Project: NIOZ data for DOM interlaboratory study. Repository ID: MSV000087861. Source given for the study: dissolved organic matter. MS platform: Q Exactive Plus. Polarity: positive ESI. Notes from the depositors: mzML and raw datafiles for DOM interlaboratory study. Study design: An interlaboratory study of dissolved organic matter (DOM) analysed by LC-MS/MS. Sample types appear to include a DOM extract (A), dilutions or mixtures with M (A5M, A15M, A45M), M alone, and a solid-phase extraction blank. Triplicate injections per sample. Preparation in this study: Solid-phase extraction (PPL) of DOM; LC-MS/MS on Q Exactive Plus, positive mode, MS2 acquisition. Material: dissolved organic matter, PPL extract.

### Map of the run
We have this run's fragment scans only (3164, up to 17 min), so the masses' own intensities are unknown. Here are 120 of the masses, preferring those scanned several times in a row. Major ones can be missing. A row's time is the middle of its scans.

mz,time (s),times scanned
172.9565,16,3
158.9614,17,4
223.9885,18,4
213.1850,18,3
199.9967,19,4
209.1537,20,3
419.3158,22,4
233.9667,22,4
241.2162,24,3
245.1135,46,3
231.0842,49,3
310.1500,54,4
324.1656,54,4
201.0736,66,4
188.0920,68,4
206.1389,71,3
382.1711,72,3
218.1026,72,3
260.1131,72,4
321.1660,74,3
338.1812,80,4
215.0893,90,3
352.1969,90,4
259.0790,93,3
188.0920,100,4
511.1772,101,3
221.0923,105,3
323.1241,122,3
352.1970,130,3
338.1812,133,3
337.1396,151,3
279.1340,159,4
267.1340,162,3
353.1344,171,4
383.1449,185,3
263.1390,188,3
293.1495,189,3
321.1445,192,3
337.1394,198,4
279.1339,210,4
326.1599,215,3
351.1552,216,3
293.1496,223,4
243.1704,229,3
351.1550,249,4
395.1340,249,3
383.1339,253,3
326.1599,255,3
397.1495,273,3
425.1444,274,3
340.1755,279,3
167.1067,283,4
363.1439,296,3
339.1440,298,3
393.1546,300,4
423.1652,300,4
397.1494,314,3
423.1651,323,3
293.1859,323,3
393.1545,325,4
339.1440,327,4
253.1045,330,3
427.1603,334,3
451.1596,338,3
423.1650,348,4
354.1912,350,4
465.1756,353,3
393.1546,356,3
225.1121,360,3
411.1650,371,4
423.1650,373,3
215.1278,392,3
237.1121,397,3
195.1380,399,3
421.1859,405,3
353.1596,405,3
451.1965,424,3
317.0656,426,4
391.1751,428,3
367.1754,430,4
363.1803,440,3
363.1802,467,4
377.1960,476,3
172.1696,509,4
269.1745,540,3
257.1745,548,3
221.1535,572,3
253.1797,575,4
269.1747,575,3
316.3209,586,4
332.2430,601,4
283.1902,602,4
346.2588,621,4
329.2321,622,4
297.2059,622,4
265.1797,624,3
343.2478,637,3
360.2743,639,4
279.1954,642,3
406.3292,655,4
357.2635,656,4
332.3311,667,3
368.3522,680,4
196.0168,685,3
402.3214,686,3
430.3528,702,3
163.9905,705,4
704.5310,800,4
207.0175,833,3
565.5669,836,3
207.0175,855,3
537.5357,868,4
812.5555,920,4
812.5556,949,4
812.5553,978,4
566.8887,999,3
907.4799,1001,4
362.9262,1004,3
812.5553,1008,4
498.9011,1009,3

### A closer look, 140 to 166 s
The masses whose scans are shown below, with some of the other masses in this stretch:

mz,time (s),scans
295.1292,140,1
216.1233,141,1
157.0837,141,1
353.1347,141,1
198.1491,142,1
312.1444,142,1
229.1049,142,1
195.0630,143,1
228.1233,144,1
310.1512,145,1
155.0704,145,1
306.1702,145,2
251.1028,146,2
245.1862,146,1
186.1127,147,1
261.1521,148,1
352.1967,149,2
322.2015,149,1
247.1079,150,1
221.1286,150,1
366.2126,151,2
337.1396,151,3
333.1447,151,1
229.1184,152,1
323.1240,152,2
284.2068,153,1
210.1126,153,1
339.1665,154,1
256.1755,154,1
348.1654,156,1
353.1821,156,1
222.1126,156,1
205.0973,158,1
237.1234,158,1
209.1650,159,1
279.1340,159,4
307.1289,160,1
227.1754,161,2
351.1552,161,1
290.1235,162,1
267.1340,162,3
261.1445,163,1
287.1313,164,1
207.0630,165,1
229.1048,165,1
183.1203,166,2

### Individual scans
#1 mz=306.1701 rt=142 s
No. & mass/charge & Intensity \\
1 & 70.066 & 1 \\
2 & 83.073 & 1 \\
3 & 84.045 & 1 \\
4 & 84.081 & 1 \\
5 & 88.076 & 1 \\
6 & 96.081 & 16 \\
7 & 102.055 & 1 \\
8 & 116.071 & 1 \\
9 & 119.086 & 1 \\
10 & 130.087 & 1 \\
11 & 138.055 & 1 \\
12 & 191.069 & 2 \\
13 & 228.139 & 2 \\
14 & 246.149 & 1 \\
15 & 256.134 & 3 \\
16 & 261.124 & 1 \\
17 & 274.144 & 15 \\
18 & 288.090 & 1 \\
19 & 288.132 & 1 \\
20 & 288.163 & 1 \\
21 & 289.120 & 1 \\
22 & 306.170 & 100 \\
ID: Likely formula C17H23NO4 ([M+H]+, ion C17H24NO4+).
Annotated peaks:
  306.170 = C17H24NO4+ (precursor)
  274.144 = C16H20NO3+ (CH4O lost)
  256.134 = C16H18NO2+
  228.139 = C15H18NO+ (C2H6O3 lost)
  138.055 = C7H8NO2+ (C10H16O2 lost)
  130.087 = C6H12NO2+ (C11H12O2 lost)
  119.086 = C9H11+ (C8H13NO4 lost)
  116.071 = C5H10NO2+ (C12H14O2 lost)
  102.055 = C4H8NO2+
  96.081 = C6H10N+
  88.076 = C4H10NO+
  84.081 = C5H10N+
  84.045 = C4H6NO+
  70.066 = C4H8N+
Possible structures for C17H23NO4 [M+H]+ (probability):
  COC1CC=C2CCN3CCCC4(O)COC(=O)C=C4C23C1: 18%
  none of these: 82%

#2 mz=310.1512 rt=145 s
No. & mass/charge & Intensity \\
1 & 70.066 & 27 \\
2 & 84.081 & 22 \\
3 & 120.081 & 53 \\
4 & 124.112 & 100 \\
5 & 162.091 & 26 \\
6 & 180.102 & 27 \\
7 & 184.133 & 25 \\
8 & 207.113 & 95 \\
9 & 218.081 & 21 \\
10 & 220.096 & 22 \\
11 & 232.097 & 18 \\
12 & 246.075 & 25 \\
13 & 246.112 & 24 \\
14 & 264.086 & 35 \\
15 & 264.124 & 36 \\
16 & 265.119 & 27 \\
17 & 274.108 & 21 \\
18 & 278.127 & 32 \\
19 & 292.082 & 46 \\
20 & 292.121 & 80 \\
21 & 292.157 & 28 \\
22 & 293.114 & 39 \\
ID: Neutral losses: CH4O to 278.127. Low-mass fragments fit 124.112 C8H14N+, 120.081 C8H10N+, 84.081 C5H10N+, 70.066 C4H8N+. Often a marker: 120.081 (phenylalanine immonium), 84.081 (lysine or pipecolate immonium), 70.066 (proline immonium); isomers are possible. No formula scored well. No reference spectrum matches.

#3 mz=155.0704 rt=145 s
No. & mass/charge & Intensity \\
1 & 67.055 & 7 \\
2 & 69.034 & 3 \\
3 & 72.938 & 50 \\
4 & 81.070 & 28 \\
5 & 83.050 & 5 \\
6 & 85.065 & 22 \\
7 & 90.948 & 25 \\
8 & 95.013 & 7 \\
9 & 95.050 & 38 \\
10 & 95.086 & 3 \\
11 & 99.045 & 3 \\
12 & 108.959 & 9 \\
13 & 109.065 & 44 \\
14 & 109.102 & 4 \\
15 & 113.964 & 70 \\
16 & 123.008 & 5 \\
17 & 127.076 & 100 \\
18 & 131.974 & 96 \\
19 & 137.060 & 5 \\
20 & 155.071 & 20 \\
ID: Composition C8H11O3+; not identified further.

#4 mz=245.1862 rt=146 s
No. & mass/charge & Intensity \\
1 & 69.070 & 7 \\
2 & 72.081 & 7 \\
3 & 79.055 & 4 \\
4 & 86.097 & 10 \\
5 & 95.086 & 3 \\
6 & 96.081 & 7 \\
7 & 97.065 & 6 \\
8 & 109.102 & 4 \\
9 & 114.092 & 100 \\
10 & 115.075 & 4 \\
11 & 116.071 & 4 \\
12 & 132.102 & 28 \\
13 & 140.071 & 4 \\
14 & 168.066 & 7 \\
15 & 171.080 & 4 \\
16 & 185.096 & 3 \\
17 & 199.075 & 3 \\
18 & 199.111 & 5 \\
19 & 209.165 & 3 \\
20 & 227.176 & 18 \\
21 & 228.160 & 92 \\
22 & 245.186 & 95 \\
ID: Likely N-(6-aminohexanoyl)-6-aminohexanoic acid, NCCCCCC(=O)NCCCCCC(=O)O (C12H24N2O3, [M+H]+). Likely class: Fatty Acyls.
Annotated peaks:
  245.186 = C12H25N2O3+ (precursor)
  228.160 = C12H22NO3+ (NH3 lost)
  227.176 = C12H23N2O2+ (H2O lost)
  132.102 = C6H14NO2+ (*NCCCCCC(=O)O)
  115.075 = C6H11O2+ (*CCCCCC(=O)O)
  114.092 = C6H12NO+ (*C(=O)CCCCCN)
  97.065 = C6H9O+ (C6H16N2O2 lost)
  96.081 = C6H10N+ (C6H15NO3 lost)
  86.097 = C5H12N+ (*CCCCCN)
  79.055 = C6H7+
  72.081 = C4H10N+ (*CCCCN)
  69.070 = C5H9+ (C7H16N2O3 lost)
Possible structures for C12H24N2O3 [M+H]+ (probability):
  N-(6-aminohexanoyl)-6-aminohexanoic acid, NCCCCCC(=O)NCCCCCC(=O)O: 72%
  none of these: 28%

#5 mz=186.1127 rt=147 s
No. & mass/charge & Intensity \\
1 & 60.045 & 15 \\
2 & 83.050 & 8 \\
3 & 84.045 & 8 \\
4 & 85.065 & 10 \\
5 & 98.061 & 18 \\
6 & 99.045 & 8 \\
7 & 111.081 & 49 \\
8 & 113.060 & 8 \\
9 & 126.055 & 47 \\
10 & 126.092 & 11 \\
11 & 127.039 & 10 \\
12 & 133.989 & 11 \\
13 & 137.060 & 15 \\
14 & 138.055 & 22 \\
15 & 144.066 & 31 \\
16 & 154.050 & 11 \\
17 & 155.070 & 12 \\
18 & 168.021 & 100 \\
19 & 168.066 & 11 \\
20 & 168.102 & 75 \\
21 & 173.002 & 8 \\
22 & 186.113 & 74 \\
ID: Composition C9H16NO3+; not identified further.
Annotated peaks:
  186.113 = C9H16NO3+ (precursor)
  168.102 = C9H14NO2+ (H2O lost)
  155.070 = C8H11O3+ (CH5N lost)
  144.066 = C6H10NO3+ (C3H6 lost)
  138.055 = C7H8NO2+
  137.060 = C8H9O2+
  127.039 = C6H7O3+ (C3H9N lost)
  126.092 = C7H12NO+ (C2H4O2 lost)
  126.055 = C6H8NO2+ (C3H8O lost)
  113.060 = C6H9O2+ (C3H7NO lost)
  111.081 = C7H11O+ (C2H5NO2 lost)
  99.045 = C5H7O2+ (C4H9NO lost)
  98.061 = C5H8NO+ (C4H8O2 lost)
  85.065 = C5H9O+ (C4H7NO2 lost)
  84.045 = C4H6NO+ (C5H10O2 lost)
  83.050 = C5H7O+ (C4H9NO2 lost)
  60.045 = C2H6NO+ (C7H10O2 lost)

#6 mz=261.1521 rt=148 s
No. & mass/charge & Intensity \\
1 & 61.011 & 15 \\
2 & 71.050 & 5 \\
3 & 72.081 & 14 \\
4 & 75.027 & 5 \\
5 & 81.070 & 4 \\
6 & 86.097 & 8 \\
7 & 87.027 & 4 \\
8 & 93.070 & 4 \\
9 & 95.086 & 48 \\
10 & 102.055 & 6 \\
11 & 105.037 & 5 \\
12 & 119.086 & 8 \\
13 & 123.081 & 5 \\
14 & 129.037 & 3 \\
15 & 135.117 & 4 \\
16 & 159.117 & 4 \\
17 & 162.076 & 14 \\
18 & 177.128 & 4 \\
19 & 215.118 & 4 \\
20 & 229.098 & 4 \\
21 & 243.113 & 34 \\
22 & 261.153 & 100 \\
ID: Low-mass fragments fit 95.086 C7H11+, 81.070 C6H9+, 72.081 C4H10N+. No formula scored well. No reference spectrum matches.

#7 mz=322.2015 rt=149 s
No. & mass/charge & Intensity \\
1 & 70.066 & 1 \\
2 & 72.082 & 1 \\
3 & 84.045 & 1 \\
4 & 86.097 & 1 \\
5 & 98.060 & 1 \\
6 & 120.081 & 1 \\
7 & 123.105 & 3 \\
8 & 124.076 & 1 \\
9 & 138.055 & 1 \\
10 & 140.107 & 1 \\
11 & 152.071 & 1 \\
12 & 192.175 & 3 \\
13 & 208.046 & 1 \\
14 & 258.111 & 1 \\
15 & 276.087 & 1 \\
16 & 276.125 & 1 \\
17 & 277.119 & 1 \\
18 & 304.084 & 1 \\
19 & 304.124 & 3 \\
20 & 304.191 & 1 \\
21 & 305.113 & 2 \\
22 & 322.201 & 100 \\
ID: Likely formula C18H27NO4 ([M+H]+, ion C18H28NO4+).
Annotated peaks:
  322.201 = C18H28NO4+ (precursor)
  192.175 = C13H22N+ (C5H6O4 lost)
  152.071 = C8H10NO2+ (C10H18O2 lost)
  140.107 = C8H14NO+ (C10H14O3 lost)
  138.055 = C7H8NO2+ (C11H20O2 lost)
  124.076 = C7H10NO+ (C11H18O3 lost)
  120.081 = C8H10N+
  98.060 = C5H8NO+
  86.097 = C5H12N+
  84.045 = C4H6NO+
  72.082 = C4H10N+
  70.066 = C4H8N+

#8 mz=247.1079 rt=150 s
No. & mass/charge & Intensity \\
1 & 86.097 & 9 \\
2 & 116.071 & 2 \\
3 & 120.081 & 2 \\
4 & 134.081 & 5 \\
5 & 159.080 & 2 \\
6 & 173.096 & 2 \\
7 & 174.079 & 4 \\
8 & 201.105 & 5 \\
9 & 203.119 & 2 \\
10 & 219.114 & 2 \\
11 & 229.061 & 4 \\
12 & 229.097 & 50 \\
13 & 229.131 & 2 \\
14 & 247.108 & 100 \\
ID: Likely formula C13H14N2O3 ([M+H]+, ion C13H15N2O3+).
Annotated peaks:
  247.108 = C13H15N2O3+ (precursor)
  229.097 = C13H13N2O2+ (H2O lost)
  173.096 = C12H13O+ (CH2N2O2 lost)
  120.081 = C8H10N+ (C5H5NO3 lost)

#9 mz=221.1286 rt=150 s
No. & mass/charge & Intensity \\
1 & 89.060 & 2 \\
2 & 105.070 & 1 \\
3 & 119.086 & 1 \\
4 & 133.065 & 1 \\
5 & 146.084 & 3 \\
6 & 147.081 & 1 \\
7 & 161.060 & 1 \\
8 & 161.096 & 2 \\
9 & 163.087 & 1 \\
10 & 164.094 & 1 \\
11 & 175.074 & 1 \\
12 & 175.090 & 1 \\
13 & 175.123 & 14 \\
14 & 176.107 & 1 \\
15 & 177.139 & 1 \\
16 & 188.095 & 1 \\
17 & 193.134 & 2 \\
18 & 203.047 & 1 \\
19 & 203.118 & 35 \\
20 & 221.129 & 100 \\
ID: Likely formula C12H16N2O2 ([M+H]+, ion C12H17N2O2+).
Annotated peaks:
  221.129 = C12H17N2O2+ (precursor)
  203.118 = C12H15N2O+ (H2O lost)
  193.134 = C11H17N2O+ (CO lost)
  175.123 = C11H15N2+ (CH2O2 lost)
  163.087 = C9H11N2O+ (C3H6O lost)
  161.096 = C11H13O+ (CH4N2O lost)
  161.060 = C10H9O2+ (C2H8N2 lost)

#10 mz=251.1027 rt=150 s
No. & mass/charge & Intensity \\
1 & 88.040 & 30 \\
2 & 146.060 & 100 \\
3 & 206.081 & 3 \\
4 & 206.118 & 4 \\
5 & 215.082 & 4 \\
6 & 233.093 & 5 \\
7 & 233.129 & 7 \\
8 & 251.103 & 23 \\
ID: Likely formula C12H14N2O4 ([M+H]+, ion C12H15N2O4+).
Annotated peaks:
  251.103 = C12H15N2O4+ (precursor)
  233.093 = C12H13N2O3+ (H2O lost)
  215.082 = C12H11N2O2+ (2 H2O lost)
  146.060 = C9H8NO+ (C3H7NO3 lost)
  88.040 = C3H6NO2+ (C9H9NO2 lost)
Possible structures for C12H14N2O4 [M+H]+ (probability):
  COC(=O)C(N)CC1(O)C(=O)Nc2ccccc21 (in silico): 10%
  none of these: 90%

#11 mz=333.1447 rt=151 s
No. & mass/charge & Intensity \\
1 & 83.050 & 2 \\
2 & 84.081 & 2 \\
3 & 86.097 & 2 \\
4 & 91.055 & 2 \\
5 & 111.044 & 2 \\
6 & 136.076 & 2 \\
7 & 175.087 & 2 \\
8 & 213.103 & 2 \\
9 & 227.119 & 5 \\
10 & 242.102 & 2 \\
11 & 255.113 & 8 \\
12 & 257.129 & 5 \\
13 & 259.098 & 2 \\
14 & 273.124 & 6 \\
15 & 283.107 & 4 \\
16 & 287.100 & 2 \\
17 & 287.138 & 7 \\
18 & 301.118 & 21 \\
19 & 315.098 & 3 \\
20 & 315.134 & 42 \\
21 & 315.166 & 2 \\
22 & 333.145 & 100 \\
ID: Likely formula C17H20N2O5 ([M+H]+, ion C17H21N2O5+).

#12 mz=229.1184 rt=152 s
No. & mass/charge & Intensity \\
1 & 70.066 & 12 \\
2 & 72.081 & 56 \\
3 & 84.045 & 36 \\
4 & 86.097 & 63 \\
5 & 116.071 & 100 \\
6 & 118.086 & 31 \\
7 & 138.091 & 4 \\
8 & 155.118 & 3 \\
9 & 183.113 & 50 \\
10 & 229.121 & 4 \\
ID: Likely formula C10H16N2O4 ([M+H]+, ion C10H17N2O4+). Likely class: Carboxylic acids and derivatives.
Annotated peaks:
  229.121 = C10H17N2O4+ (precursor)
  183.113 = C9H15N2O2+ (CH2O2 lost)
  138.091 = C8H12NO+ (C2H5NO3 lost)
  118.086 = C5H12NO2+ (C5H5NO2 lost)
  116.071 = C5H10NO2+ (C5H7NO2 lost)
  86.097 = C5H12N+ (C5H5NO4 lost)
  84.045 = C4H6NO+ (C6H11NO3 lost)
  72.081 = C4H10N+ (C6H7NO4 lost)
  70.066 = C4H8N+ (C6H9NO4 lost)
Possible structures for C10H16N2O4 [M+H]+ (probability):
  Pyroglutamylvaline, CC(C)C(NC(=O)C1CCC(=O)N1)C(=O)O: 24%
  Hydroxyprolyl-Proline, O=C(O)C1CCCN1C(=O)C1CC(O)CN1: 3%
  CC(C)C(N)C(=O)N1C(=O)CCC1C(=O)O: 3%
  none of these: 70%

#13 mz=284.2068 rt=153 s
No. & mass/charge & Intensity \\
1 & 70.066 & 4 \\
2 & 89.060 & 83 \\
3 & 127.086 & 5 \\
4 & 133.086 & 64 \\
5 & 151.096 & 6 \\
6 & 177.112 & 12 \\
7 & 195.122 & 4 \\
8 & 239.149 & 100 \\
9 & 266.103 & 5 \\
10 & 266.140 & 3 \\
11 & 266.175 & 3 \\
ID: [M+NH4]+ of C12H26O6; best candidate, uncertain: 3,6,9,12,15-Pentaoxaheptadecan-1-ol, CCOCCOCCOCCOCCOCCO.
Annotated peaks:
  239.149 = C10H23O6+ (C2H7N lost)
  151.096 = C6H15O4+ (C6H15NO2 lost)
  133.086 = C6H13O3+
  89.060 = C4H9O2+
Possible structures for C12H26O6 [M+NH4]+ (probability):
  3,6,9,12,15-Pentaoxaheptadecan-1-ol, CCOCCOCCOCCOCCOCCO: 54%
  none of these: 46%

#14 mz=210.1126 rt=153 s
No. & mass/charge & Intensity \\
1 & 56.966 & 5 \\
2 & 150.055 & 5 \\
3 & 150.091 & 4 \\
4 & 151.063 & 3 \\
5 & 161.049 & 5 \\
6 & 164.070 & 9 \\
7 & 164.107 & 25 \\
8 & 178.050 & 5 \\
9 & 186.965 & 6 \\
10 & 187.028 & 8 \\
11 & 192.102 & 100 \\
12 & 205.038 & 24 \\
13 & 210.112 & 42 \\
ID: Likely formula C11H15NO3 ([M+H]+, ion C11H16NO3+).
Annotated peaks:
  210.112 = C11H16NO3+ (precursor)
  192.102 = C11H14NO2+ (H2O lost)
  164.107 = C10H14NO+ (CH2O2 lost)
  164.070 = C9H10NO2+ (C2H6O lost)
  150.055 = C8H8NO2+ (C3H8O lost)

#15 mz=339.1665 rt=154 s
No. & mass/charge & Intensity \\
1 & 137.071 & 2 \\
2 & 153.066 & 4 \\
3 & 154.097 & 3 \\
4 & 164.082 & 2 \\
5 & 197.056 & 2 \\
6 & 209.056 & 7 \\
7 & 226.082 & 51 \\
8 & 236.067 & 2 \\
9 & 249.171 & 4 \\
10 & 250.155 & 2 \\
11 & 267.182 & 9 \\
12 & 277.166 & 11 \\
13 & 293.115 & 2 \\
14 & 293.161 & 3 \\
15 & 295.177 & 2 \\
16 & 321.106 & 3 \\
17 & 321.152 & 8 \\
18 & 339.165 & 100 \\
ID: Tentative formulas, best first: C15H23N4O5+ 0.85. Top candidate: [M+H]+ of C15H22N4O5. Under C15H23N4O5+: assigned product ions: 295.177 C14H23N4O3+, 293.161 C14H21N4O3+, 277.166 C14H21N4O2+, 267.182 C13H23N4O2+, 250.155 C13H20N3O2+, 249.171 C13H21N4O+, 236.067 C10H10N3O4+, 226.082 C9H12N3O4+, 209.056 C9H9N2O4+, 197.056 C8H9N2O4+, 164.082 C8H10N3O+, 154.097 C7H12N3O+, 153.066 C7H9N2O2+, 137.071 C7H9N2O+. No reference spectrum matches.

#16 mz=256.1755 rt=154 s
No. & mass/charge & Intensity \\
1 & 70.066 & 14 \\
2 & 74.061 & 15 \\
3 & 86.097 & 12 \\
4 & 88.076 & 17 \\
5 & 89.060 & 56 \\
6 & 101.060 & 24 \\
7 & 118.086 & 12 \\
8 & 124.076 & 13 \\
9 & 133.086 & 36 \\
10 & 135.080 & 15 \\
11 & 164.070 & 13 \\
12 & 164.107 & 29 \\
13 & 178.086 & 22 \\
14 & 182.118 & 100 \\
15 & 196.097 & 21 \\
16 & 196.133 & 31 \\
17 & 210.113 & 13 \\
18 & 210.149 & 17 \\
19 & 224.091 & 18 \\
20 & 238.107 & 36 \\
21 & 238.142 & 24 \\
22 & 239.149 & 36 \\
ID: Composition C10H26NO6+; not identified further.

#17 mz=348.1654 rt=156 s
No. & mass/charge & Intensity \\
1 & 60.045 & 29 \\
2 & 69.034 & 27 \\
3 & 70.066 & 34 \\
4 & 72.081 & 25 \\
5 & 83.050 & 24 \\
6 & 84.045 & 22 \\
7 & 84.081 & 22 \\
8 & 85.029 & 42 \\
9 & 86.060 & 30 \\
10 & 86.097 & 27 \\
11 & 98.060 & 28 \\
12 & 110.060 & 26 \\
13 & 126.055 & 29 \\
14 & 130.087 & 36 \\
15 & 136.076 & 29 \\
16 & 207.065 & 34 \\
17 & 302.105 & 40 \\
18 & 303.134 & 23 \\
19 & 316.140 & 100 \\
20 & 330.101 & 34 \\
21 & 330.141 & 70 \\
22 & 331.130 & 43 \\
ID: Tentative composition C15H26NO8+.
Annotated peaks:
  316.140 = C14H22NO7+ (CH4O lost)
  136.076 = C8H10NO+
  130.087 = C6H12NO2+
  126.055 = C6H8NO2+
  110.060 = C6H8NO+
  98.060 = C5H8NO+
  86.097 = C5H12N+
  86.060 = C4H8NO+
  85.029 = C4H5O2+
  84.081 = C5H10N+
  84.045 = C4H6NO+
  83.050 = C5H7O+
  72.081 = C4H10N+
  70.066 = C4H8N+
  69.034 = C4H5O+
  60.045 = C2H6NO+

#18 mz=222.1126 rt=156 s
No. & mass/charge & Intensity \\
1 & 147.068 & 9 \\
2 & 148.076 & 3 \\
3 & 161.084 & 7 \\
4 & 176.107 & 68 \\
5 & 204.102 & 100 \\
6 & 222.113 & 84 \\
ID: Likely formula C12H15NO3 ([M+H]+, ion C12H16NO3+).
Annotated peaks:
  222.113 = C12H16NO3+ (precursor)
  204.102 = C12H14NO2+ (H2O lost)
  176.107 = C11H14NO+ (CH2O2 lost)

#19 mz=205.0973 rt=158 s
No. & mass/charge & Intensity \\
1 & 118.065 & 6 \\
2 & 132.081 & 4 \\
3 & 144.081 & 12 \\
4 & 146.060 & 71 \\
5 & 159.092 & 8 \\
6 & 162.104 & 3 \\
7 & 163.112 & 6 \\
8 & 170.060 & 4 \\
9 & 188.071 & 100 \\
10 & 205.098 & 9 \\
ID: [M+H]+ of Tryptophan (C11H12N2O2); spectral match. NC(Cc1c[nH]c2ccccc12)C(=O)O Ambiguous: O=C(O)CNCc1c[nH]c2ccccc12 fits too. Compound class: Organoheterocyclic compounds > Indoles and derivatives.
Annotated peaks:
  205.098 = C11H13N2O2+ (precursor)
  188.071 = C11H10NO2+ (NH3 lost)
  170.060 = C11H8NO+ (H2O + NH3 lost)
  159.092 = C10H11N2+ (CH2O2 lost)
  146.060 = C9H8NO+ (C2H5NO lost)
  144.081 = C10H10N+ (CH3NO2 lost)
  132.081 = C9H10N+ (C2H3NO2 lost)
  118.065 = C8H8N+ (C3H5NO2 lost)

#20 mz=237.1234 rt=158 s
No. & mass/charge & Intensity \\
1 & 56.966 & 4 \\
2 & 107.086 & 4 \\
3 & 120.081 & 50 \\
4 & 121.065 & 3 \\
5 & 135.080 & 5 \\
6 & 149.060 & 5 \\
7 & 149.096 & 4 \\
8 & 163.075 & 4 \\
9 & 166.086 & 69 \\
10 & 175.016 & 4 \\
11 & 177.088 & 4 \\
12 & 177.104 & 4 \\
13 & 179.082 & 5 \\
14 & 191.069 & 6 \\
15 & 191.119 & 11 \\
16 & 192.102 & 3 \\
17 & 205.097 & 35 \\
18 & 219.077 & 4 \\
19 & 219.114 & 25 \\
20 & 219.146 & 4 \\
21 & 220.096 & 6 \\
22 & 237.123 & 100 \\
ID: Composition C12H17N2O3+; not identified further.
Annotated peaks:
  237.123 = C12H17N2O3+ (precursor)
  219.114 = C12H15N2O2+ (H2O lost)
  205.097 = C11H13N2O2+ (CH4O lost)
  192.102 = C11H14NO2+ (CH3NO lost)
  191.119 = C11H15N2O+ (CH2O2 lost)
  179.082 = C9H11N2O2+ (C3H6O lost)
  177.104 = C10H13N2O+ (C2H4O2 lost)
  166.086 = C9H12NO2+ (C3H5NO lost)
  163.075 = C10H11O2+ (C2H6N2O lost)
  149.096 = C10H13O+ (C2H4N2O2 lost)
  149.060 = C9H9O2+ (C3H8N2O lost)
  135.080 = C9H11O+ (C3H6N2O2 lost)
  121.065 = C8H9O+ (C4H8N2O2 lost)
  120.081 = C8H10N+ (C4H7NO3 lost)
  107.086 = C8H11+ (C4H6N2O3 lost)

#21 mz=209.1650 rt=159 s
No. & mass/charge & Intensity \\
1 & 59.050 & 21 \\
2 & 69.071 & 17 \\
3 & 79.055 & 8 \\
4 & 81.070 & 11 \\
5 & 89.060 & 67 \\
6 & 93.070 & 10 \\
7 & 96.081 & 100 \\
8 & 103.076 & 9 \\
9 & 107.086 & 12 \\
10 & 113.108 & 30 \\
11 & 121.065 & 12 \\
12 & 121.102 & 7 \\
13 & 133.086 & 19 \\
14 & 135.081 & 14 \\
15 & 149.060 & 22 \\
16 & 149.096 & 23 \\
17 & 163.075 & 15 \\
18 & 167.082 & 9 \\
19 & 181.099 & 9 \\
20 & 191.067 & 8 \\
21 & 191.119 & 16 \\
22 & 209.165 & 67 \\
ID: Tentative composition C12H21N2O+.
Annotated peaks:
  209.165 = C12H21N2O+ (precursor)
  149.096 = C10H13O+ (C2H8N2 lost)
  135.081 = C9H11O+ (C3H10N2 lost)
  121.102 = C9H13+ (C3H8N2O lost)
  121.065 = C8H9O+ (C4H12N2 lost)
  113.108 = C6H13N2+ (C6H8O lost)
  107.086 = C8H11+ (C4H10N2O lost)
  96.081 = C6H10N+ (C6H11NO lost)
  93.070 = C7H9+ (C5H12N2O lost)
  81.070 = C6H9+ (C6H12N2O lost)
  79.055 = C6H7+ (C6H14N2O lost)
  69.071 = C5H9+ (C7H12N2O lost)
  59.050 = C3H7O+ (C9H14N2 lost)

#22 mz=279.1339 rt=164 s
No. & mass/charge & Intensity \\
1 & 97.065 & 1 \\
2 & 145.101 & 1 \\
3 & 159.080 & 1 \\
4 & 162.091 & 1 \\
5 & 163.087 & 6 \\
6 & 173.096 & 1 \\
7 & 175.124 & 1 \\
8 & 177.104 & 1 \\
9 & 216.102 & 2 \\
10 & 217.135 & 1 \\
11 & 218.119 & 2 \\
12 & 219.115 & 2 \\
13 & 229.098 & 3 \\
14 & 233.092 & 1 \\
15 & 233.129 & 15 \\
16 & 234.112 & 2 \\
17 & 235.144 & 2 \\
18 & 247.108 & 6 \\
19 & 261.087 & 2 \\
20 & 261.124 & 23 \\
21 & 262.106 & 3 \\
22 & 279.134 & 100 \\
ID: Composition C14H19N2O4+; not identified further.
Annotated peaks:
  279.134 = C14H19N2O4+ (precursor)
  261.124 = C14H17N2O3+ (H2O lost)
  247.108 = C13H15N2O3+ (CH4O lost)
  235.144 = C13H19N2O2+ (CO2 lost)
  233.129 = C13H17N2O2+ (CH2O2 lost)
  233.092 = C12H13N2O3+ (C2H6O lost)
  229.098 = C13H13N2O2+
  218.119 = C13H16NO2+ (CH3NO2 lost)
  217.135 = C13H17N2O+ (CH2O3 lost)
  216.102 = C13H14NO2+ (CH5NO2 lost)
  177.104 = C10H13N2O+ (C4H6O3 lost)
  175.124 = C11H15N2+ (C3H4O4 lost)
  173.096 = C12H13O+ (C2H6N2O3 lost)
  163.087 = C9H11N2O+ (C5H8O3 lost)
  162.091 = C10H12NO+ (C4H7NO3 lost)
  159.080 = C11H11O+ (C3H8N2O3 lost)
  145.101 = C11H13+ (C3H6N2O4 lost)
  97.065 = C6H9O+ (C8H10N2O3 lost)

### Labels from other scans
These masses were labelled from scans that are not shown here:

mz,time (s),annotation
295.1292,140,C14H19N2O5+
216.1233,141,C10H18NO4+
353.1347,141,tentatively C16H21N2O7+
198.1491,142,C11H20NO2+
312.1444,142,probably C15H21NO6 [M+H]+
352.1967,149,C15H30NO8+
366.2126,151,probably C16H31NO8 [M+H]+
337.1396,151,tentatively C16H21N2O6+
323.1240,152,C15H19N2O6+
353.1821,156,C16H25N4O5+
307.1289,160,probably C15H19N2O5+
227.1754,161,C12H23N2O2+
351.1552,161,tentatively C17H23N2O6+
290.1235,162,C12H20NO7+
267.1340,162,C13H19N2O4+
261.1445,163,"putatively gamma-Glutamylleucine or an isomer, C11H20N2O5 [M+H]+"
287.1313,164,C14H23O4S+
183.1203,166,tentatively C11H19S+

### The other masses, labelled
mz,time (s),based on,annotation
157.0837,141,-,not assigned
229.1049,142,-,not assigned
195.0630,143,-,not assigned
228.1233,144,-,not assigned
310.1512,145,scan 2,not assigned
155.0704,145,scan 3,probably C8H11O3+
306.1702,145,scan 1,probably C17H23NO4 [M+H]+
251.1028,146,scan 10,probably C12H14N2O4 [M+H]+
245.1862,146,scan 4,"likely N-(6-aminohexanoyl)-6-aminohexanoic acid, C12H24N2O3 [M+H]+, usually a lab contaminant"
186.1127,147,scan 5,C9H16NO3+
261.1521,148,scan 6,not assigned
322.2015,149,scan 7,probably C18H27NO4 [M+H]+
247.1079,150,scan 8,probably C13H14N2O3 [M+H]+
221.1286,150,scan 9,probably C12H16N2O2 [M+H]+
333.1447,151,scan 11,probably C17H20N2O5 [M+H]+
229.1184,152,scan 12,probably C10H16N2O4 [M+H]+
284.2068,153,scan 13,"tentatively 3,6,9,12,15-Pentaoxaheptadecan-1-ol, C12H26O6 [M+NH4]+, usually a lab contaminant"
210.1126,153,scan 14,probably C11H15NO3 [M+H]+
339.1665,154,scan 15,not assigned
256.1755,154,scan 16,"probably C10H26NO6+, in a PEG-type series, so probably a contaminant"
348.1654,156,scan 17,tentatively C15H26NO8+
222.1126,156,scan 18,probably C12H15NO3 [M+H]+
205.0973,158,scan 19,"putatively Tryptophan or an isomer, C11H12N2O2 [M+H]+"
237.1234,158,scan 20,C12H17N2O3+
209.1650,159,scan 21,tentatively C12H21N2O+
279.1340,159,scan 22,C14H19N2O4+
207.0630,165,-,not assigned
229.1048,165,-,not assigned